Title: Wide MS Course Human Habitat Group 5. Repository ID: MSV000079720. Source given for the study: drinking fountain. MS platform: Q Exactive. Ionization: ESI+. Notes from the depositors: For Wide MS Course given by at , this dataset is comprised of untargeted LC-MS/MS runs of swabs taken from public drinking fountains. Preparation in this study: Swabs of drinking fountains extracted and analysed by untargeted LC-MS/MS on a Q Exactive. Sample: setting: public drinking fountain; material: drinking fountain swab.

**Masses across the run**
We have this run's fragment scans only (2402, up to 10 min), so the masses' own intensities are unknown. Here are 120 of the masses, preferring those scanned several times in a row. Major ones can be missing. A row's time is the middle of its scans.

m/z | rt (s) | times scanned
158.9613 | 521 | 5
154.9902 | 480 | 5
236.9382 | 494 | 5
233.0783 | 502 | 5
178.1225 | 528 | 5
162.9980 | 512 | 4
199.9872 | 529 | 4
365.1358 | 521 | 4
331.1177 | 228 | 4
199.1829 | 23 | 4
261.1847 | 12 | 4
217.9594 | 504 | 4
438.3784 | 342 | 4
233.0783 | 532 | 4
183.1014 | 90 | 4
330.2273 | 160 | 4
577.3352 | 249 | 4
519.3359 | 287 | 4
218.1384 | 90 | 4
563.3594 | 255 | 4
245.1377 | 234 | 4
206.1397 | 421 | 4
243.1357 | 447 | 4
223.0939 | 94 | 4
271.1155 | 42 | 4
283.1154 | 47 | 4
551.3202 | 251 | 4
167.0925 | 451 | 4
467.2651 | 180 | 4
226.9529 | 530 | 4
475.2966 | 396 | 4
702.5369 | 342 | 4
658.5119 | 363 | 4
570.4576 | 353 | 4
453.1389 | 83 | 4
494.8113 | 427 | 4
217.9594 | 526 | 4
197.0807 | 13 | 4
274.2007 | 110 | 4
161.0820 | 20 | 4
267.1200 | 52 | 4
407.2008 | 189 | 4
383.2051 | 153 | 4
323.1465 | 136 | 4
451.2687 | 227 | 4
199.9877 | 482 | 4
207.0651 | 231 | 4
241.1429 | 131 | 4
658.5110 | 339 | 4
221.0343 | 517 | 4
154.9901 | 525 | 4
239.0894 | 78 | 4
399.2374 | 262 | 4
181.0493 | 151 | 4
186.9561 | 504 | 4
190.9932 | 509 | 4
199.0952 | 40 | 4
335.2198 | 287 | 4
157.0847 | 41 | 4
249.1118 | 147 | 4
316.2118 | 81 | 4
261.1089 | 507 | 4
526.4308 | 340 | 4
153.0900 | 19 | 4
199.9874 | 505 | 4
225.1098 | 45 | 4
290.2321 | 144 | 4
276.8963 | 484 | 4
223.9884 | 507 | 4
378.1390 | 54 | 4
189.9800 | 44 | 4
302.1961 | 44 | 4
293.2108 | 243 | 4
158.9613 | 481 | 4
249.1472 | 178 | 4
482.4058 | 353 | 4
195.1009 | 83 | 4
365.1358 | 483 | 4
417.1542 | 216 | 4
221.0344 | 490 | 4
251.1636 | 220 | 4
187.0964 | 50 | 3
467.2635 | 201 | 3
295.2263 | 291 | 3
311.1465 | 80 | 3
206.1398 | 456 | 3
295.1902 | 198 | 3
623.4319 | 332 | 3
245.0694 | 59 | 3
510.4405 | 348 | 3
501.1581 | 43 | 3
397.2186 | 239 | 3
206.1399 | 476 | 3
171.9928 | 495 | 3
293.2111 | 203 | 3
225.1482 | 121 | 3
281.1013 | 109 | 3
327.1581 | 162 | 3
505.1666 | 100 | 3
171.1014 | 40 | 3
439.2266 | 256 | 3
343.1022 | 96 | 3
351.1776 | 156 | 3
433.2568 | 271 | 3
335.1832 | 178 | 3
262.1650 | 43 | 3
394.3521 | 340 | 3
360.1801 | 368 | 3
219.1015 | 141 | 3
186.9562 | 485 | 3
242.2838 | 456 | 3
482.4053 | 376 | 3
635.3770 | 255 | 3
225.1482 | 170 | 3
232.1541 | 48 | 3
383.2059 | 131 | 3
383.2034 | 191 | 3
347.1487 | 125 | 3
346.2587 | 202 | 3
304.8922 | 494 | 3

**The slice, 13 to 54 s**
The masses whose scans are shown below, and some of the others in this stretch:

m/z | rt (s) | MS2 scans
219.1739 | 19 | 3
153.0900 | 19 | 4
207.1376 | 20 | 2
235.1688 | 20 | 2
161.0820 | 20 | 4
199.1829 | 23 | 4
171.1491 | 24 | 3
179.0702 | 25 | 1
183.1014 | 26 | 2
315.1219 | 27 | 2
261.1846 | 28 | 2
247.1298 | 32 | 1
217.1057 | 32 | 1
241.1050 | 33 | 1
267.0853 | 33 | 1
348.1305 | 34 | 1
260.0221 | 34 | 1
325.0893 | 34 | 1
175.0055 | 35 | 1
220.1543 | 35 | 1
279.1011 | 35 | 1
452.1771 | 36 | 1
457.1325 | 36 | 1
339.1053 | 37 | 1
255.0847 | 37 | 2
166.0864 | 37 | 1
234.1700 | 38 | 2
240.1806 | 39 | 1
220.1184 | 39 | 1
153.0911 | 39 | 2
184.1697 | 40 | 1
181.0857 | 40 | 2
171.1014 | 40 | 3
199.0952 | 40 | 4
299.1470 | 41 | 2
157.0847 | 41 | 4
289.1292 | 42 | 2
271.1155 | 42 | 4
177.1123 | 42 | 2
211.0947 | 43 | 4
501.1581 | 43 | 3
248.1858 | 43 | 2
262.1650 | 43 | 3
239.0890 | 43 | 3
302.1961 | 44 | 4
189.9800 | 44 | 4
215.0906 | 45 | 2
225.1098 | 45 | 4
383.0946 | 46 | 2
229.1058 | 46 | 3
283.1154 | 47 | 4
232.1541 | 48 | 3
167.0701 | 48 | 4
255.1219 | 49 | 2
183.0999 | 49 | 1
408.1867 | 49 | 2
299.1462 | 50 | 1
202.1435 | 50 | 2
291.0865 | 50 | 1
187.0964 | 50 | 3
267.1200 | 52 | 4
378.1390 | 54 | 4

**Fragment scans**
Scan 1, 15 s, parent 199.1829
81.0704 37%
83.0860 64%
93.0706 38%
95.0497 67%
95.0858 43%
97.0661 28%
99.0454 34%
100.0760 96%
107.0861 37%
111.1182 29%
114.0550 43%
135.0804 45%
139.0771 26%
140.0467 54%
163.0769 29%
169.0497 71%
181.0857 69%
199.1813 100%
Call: Small ions: 83.0860 C6H11+, 81.0704 C6H9+. No confident formula. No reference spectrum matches.

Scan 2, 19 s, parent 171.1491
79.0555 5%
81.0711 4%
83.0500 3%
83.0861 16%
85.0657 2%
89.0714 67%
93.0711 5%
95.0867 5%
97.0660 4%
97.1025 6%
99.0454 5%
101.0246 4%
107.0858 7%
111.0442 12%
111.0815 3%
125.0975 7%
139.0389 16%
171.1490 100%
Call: C9H19N2O+; most likely C9H18N2O as [M+H]+. No structure assigned. Estimated probability 0.90.
Ranked candidates for C9H18N2O [M+H]+: 3-Cyclohexyl-1,1-dimethylurea, CN(C)C(=O)NC1CCCCC1, p=0.25 | 1-Cyclohexyl-3-ethylurea, CCNC(=O)NC1CCCCC1, p=0.05 | none of these, p=0.70
Assigned peaks: 171.1490: C9H19N2O+ precursor | 111.0815: C7H11O+ | 107.0858: C8H11+ | 89.0714: C3H9N2O+ | 83.0861: C6H11+ | 83.0500: C5H7O+

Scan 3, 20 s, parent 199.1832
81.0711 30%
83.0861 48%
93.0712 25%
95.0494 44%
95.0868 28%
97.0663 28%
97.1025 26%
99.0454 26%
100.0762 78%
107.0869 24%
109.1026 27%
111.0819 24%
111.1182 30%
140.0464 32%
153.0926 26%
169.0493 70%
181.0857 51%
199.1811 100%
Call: No confident formula. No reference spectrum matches.

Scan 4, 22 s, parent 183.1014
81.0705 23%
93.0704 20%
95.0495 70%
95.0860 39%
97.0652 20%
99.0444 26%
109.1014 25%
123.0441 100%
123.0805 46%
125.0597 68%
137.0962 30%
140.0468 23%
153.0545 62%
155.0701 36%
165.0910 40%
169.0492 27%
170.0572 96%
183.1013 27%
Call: C10H15O3+; most likely C10H14O3 as [M+H]+. No structure assigned. Estimated probability 0.85.
Assigned peaks: 183.1013: C10H15O3+ precursor | 165.0910: C10H13O2+ | 155.0701: C8H11O3+ | 153.0545: C8H9O3+ | 140.0468: C7H8O3+• | 137.0962: C9H13O+ | 125.0597: C7H9O2+ | 123.0441: C7H7O2+ | 109.1014: C8H13+ | 99.0444: C5H7O2+ | 97.0652: C6H9O+ | 95.0860: C7H11+ | 95.0495: C6H7O+ | 93.0704: C7H9+ | 81.0705: C6H9+

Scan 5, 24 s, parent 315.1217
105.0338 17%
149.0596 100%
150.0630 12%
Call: Likely Diethylene glycol dibenzoate, O=C(OCCOCCOC(=O)c1ccccc1)c1ccccc1 or a close isomer (C18H18O5, [M+H]+). Estimated probability 0.89.
Ranked candidates for C18H18O5 [M+H]+: Diethylene glycol dibenzoate, O=C(OCCOCCOC(=O)c1ccccc1)c1ccccc1, p=0.42 | none of these, p=0.58
Assigned peaks: 149.0596: C9H9O2+ | 105.0338: C7H5O+

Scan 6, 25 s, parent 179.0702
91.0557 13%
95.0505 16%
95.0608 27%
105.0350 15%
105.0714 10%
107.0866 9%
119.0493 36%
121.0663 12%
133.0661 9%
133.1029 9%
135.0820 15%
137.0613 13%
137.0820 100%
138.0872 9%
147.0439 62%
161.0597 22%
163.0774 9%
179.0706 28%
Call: Composition C10H11O3+; not identified further. A better scan would help confirm this.

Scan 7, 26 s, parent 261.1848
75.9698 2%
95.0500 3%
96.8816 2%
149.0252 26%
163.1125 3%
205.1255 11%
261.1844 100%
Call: Tentative composition C17H25O2+. A better scan would help confirm this.

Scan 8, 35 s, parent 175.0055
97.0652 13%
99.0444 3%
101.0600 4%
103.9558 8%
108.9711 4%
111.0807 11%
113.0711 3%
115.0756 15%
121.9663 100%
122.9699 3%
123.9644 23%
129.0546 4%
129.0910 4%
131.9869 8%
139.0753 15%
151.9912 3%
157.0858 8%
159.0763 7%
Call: Candidate ion formulas, none certain: C6H7O4S+, score 0.16. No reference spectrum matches.

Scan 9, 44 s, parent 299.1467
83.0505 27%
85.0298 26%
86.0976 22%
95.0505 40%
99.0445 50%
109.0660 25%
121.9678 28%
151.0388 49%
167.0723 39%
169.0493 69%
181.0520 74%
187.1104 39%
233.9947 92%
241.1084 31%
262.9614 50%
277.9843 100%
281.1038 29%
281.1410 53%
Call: Small ions: 99.0445 C5H7O2+. No confident formula. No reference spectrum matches.

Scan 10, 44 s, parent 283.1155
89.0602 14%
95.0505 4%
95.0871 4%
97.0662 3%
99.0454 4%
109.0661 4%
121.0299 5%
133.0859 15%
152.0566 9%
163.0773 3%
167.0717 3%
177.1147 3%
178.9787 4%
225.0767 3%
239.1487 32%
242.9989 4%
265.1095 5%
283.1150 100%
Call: Small ions: 89.0602 C4H9O2+. Often a marker: 89.0602 (polyethylene glycol unit); isomers are possible. No confident formula. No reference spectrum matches.

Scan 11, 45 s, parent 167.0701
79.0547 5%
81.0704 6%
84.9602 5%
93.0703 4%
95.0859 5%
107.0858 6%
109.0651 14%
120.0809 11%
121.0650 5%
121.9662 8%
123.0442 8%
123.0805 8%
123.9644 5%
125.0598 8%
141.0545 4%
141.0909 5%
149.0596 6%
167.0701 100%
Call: Neutral losses: H2O to 149.0596, C2H2O to 125.0598, CH2O2 to 121.0650, C3H2O3 to 81.0704. Small ions: 125.0598 C7H9O2+, 123.0442 C7H7O2+, 121.0650 C8H9O+, 109.0651 C7H9O+, 107.0858 C8H11+, 95.0859 C7H11+, 93.0703 C7H9+, 81.0704 C6H9+, 79.0547 C6H7+. No confident formula. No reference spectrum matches.

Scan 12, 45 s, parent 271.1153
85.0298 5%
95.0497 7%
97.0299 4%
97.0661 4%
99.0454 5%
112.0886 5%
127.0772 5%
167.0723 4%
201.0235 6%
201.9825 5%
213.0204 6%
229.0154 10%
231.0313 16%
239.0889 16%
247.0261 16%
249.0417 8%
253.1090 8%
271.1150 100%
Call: Neutral losses: CH4O to 239.0889. Small ions: 95.0497 C6H7O+. No confident formula. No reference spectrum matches.

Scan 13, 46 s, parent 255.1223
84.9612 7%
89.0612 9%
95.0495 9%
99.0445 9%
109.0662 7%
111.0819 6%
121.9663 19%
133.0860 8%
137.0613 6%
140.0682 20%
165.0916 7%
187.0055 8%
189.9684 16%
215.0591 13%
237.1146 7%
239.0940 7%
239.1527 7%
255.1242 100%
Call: Small ions: 165.0916 C10H13O2+, 99.0445 C5H7O2+, 95.0495 C6H7O+. No confident formula. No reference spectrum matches.

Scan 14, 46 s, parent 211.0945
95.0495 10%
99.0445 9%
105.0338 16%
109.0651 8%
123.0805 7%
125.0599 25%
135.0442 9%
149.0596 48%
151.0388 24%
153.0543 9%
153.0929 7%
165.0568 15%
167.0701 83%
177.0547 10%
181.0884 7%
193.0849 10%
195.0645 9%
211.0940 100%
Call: Tentative composition C9H16NaO4+. The call may need more than this one scan.

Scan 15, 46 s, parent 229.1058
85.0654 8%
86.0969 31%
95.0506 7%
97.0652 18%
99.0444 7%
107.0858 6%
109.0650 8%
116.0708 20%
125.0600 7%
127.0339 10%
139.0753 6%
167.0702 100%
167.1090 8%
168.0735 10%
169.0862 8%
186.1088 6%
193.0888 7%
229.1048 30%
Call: Small ions: 125.0600 C7H9O2+, 109.0650 C7H9O+, 107.0858 C8H11+, 99.0444 C5H7O2+, 97.0652 C6H9O+, 86.0969 C5H12N+, 85.0654 C5H9O+. Often a marker: 86.0969 (leucine or isoleucine immonium); isomers are possible. No confident formula. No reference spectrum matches.

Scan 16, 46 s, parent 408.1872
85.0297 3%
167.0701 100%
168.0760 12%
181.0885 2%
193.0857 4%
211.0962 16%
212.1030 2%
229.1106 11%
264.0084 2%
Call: [M+NH4]+ of C17H26O10; a weak lead is COc1cc(CC(O)CO)cc(OC)c1OC1OC(CO)C(O)C(O)C1O or something close to it. Estimated probability 0.53.
Assigned peaks: 229.1106: C14H15NO2+• | 211.0962: C11H15O4+ | 193.0857: C11H13O3+ | 167.0701: C9H11O3+

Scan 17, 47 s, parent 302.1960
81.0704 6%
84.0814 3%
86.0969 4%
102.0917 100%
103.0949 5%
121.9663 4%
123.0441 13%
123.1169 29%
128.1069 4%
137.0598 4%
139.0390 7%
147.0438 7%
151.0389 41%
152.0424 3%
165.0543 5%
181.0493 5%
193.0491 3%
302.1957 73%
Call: [M+H]+ of C15H27NO5, probably CC1(C)CC(OC(=O)CCC(=O)O)CC(C)(C)N1CCO. Estimated probability 0.71.
Ranked candidates for C15H27NO5 [M+H]+: CC1(C)CC(OC(=O)CCC(=O)O)CC(C)(C)N1CCO, p=0.71 | none of these, p=0.29
Assigned peaks: 302.1957: C15H28NO5+ precursor | 165.0543: C9H9O3+ | 151.0389: C8H7O3+ | 147.0438: C9H7O2+ | 139.0390: C7H7O3+ | 137.0598: C8H9O2+ | 123.1169: C9H15+ | 123.0441: C7H7O2+ | 102.0917: C5H12NO+ | 81.0704: C6H9+

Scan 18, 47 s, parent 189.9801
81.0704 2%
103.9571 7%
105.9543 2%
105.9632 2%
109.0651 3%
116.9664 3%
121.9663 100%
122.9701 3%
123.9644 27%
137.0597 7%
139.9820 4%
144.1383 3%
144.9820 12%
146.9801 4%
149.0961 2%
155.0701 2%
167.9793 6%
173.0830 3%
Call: Likely inorganic or metal-containing ion. Estimated probability 0.80.

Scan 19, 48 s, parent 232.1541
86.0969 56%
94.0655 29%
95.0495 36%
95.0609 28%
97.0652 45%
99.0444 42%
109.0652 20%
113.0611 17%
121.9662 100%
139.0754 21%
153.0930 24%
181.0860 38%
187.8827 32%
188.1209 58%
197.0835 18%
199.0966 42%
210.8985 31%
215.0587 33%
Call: Tentative composition C11H22NO4+. Some main peaks are unassigned, so the spectrum may be mixed.

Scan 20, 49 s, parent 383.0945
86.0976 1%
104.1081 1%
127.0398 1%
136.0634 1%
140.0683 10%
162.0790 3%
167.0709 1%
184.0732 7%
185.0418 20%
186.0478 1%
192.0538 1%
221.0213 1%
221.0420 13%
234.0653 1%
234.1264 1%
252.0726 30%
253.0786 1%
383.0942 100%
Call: Tentative composition C15H20NaO10+. Estimated probability 0.71.
Assigned peaks: 383.0942: C15H20NaO10+ precursor | 221.0420: C9H10NaO5+ | 185.0418: C6H10NaO5+

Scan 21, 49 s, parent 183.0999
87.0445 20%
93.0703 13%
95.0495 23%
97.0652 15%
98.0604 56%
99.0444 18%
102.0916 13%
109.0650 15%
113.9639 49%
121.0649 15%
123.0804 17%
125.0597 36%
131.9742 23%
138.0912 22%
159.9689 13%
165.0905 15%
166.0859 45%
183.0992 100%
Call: Neutral losses: H2O to 165.0905. Small ions: 125.0597 C7H9O2+, 121.0649 C8H9O+, 109.0650 C7H9O+, 102.0916 C5H12NO+, 99.0444 C5H7O2+, 87.0445 C4H7O2+. No confident formula. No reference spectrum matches.

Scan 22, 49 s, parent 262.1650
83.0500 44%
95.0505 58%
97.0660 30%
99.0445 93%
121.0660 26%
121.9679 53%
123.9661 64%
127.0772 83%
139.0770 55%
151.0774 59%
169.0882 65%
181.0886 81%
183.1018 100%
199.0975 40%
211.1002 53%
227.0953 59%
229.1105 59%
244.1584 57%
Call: C12H24NO5+; most likely C12H20O5 as [M+NH4]+. No structure assigned.

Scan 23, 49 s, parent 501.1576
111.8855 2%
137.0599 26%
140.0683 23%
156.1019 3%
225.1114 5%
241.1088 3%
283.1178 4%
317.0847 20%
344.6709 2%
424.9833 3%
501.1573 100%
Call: [M+Na]+ of C20H30O13; a weak lead is Kelampayoside A, COc1cc(OC2OC(COC3OCC(O)(CO)C3O)C(O)C(O)C2O)cc(OC)c1OC or something close to it. Estimated probability 0.63.
Ranked candidates for C20H30O13 [M+Na]+: Kelampayoside A, COc1cc(OC2OC(COC3OCC(O)(CO)C3O)C(O)C(O)C2O)cc(OC)c1OC, p=0.14 | COc1cc(OC2OC(COC3OCC(O)C(O)C3O)C(O)C(O)C2O)cc(OC)c1OC, p=0.04 | none of these, p=0.82
Assigned peaks: 501.1573: C20H30NaO13+ precursor | 317.0847: C11H18NaO9+ | 283.1178: C14H19O6+ | 225.1114: C12H17O4+ | 137.0599: C8H9O2+

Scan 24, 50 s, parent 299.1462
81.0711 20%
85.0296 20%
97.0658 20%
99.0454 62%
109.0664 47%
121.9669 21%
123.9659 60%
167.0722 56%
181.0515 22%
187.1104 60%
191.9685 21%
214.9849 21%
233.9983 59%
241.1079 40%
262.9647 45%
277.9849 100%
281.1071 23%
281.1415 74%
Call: No confident formula. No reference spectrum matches.

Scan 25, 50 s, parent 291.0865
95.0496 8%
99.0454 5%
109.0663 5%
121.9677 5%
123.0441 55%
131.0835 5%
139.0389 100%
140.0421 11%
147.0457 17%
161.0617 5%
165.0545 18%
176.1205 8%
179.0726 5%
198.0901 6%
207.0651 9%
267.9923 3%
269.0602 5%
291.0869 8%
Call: [M+H]+ of C15H14O6, probably epicatechin, Oc1cc(O)c2c(c1)OC(c1ccc(O)c(O)c1)C(O)C2. A better scan would help confirm this. Estimated probability 0.73.
Ranked candidates for C15H14O6 [M+H]+: epicatechin, Oc1cc(O)c2c(c1)OC(c1ccc(O)c(O)c1)C(O)C2, p=0.73 | Oc1cc(O)c(CC2OC2c2ccc(O)c(O)c2)c(O)c1, p=0.03 | none of these, p=0.24
Assigned peaks: 291.0869: C15H15O6+ precursor | 207.0651: C11H11O4+ | 165.0545: C9H9O3+ | 139.0389: C7H7O3+ | 123.0441: C7H7O2+ | 95.0496: C6H7O+

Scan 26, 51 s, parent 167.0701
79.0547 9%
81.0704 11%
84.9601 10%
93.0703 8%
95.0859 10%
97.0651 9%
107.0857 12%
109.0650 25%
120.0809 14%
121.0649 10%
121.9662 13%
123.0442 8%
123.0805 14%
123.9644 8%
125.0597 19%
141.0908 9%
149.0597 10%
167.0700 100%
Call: Neutral losses: H2O to 149.0597, C2H2O to 125.0597, CH2O2 to 121.0649, C3H2O3 to 81.0704. Small ions: 125.0597 C7H9O2+, 123.0442 C7H7O2+, 121.0649 C8H9O+, 109.0650 C7H9O+, 107.0857 C8H11+, 97.0651 C6H9O+, 95.0859 C7H11+, 93.0703 C7H9+, 81.0704 C6H9+, 79.0547 C6H7+. No confident formula. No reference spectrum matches.

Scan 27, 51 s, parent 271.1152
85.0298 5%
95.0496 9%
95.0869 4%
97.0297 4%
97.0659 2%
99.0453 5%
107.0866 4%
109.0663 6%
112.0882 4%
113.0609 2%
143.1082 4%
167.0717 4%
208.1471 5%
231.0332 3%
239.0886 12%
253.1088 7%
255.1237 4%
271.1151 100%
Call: Likely inorganic or metal-containing ion. A better scan would help confirm this. Estimated probability 0.78.

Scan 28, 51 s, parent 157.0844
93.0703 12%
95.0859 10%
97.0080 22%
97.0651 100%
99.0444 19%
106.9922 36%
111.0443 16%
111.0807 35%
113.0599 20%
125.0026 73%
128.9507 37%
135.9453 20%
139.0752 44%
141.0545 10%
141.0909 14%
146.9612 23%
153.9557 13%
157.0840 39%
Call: Neutral losses: H2O to 139.0752. Small ions: 113.0599 C6H9O2+, 111.0807 C7H11O+, 111.0443 C6H7O2+, 99.0444 C5H7O2+, 97.0651 C6H9O+, 95.0859 C7H11+, 93.0703 C7H9+. No confident formula. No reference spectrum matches.

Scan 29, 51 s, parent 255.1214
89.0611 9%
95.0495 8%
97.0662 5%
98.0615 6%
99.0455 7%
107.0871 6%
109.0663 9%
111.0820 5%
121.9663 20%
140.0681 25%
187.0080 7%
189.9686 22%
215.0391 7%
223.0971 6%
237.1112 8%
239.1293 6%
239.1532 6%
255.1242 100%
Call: Neutral losses: H2O to 237.1112. Small ions: 95.0495 C6H7O+. No confident formula. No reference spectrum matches.

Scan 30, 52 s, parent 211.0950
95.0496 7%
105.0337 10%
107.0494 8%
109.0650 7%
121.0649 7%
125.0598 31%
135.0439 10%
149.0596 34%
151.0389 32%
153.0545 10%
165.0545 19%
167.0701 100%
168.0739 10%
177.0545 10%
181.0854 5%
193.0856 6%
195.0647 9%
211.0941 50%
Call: Neutral losses: C2H6O to 165.0545. Small ions: 125.0598 C7H9O2+, 121.0649 C8H9O+, 109.0650 C7H9O+, 107.0494 C7H7O+, 95.0496 C6H7O+. No confident formula. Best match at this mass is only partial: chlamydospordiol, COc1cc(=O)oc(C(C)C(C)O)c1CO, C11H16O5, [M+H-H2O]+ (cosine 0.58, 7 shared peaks). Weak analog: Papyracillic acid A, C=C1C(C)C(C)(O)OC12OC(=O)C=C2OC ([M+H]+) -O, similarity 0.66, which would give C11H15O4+.

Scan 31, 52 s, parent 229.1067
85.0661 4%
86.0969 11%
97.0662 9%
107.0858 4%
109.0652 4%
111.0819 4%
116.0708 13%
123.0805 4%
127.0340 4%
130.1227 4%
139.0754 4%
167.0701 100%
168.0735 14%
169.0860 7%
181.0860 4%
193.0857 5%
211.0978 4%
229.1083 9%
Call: Small ions: 86.0969 C5H12N+. No confident formula. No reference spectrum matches.

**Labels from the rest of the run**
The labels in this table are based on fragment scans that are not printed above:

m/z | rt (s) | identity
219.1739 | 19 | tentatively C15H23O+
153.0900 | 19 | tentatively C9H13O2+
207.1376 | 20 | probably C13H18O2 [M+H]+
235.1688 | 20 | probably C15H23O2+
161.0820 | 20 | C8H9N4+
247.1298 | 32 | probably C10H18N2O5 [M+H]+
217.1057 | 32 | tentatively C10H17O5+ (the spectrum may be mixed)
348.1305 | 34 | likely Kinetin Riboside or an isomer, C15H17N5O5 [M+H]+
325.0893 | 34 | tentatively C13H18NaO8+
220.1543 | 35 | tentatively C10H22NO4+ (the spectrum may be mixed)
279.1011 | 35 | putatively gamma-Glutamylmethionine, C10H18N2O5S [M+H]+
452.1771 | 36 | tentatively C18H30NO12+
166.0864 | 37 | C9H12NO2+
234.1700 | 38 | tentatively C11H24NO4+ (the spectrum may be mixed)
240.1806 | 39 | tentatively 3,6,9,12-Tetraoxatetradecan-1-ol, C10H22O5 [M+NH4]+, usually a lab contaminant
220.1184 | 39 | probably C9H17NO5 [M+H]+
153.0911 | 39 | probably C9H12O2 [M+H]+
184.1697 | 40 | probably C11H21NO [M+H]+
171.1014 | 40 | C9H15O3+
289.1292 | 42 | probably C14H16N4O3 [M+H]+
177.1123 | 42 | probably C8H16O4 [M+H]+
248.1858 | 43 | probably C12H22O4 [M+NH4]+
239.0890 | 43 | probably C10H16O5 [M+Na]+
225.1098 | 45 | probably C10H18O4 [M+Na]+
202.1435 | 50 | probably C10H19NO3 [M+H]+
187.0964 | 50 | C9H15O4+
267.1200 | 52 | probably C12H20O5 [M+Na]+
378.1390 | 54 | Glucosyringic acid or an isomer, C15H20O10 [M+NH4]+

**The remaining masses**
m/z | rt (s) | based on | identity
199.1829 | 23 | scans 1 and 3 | no label
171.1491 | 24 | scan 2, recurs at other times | probably C9H18N2O [M+H]+ (perhaps background, or a peak's tail)
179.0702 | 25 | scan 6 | probably C10H11O3+
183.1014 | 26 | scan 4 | probably C10H14O3 [M+H]+
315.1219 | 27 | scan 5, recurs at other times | likely Diethylene glycol dibenzoate or an isomer, C18H18O5 [M+H]+, usually a lab contaminant (perhaps background, or a peak's tail)
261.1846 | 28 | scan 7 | tentatively C17H25O2+
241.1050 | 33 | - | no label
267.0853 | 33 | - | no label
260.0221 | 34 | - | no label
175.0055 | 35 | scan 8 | no label
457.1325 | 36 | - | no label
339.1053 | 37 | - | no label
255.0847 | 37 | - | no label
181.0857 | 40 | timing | probably [M+H-2H2O]+ of the molecule that gives 239.0890 (C10H16O5)
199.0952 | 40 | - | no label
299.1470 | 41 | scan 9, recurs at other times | no label (perhaps background, or a peak's tail)
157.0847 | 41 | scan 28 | no label
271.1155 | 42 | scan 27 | probably an inorganic or metal-containing ion
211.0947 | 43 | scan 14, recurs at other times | tentatively C9H16NaO4+ (perhaps background, or a peak's tail)
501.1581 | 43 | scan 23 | tentatively Kelampayoside A or an isomer, C20H30O13 [M+Na]+
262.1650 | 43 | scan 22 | probably C12H20O5 [M+NH4]+
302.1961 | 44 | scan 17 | likely CC1(C)CC(OC(=O)CCC(=O)O)CC(C)(C)N1CCO, C15H27NO5 [M+H]+, usually a lab contaminant
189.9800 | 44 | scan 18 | probably an inorganic or metal-containing ion
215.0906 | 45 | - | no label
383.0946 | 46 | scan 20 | tentatively C15H20NaO10+
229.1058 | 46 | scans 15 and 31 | no label
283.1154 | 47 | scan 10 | no label
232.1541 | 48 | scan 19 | tentatively C11H22NO4+ (the spectrum may be mixed)
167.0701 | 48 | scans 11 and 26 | no label
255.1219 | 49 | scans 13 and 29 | no label
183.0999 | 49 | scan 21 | no label
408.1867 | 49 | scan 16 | tentatively COc1cc(CC(O)CO)cc(OC)c1OC1OC(CO)C(O)C(O)C1O or an isomer, C17H26O10 [M+NH4]+
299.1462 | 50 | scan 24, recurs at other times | no label (perhaps background, or a peak's tail)
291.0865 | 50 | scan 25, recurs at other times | likely epicatechin, C15H14O6 [M+H]+ (perhaps background, or a peak's tail)

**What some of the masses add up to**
- At 43 s, 2 masses probably come from one molecule, C10H16O5: 239.0890 [M+Na]+ and 181.0857 [M+H-2H2O]+.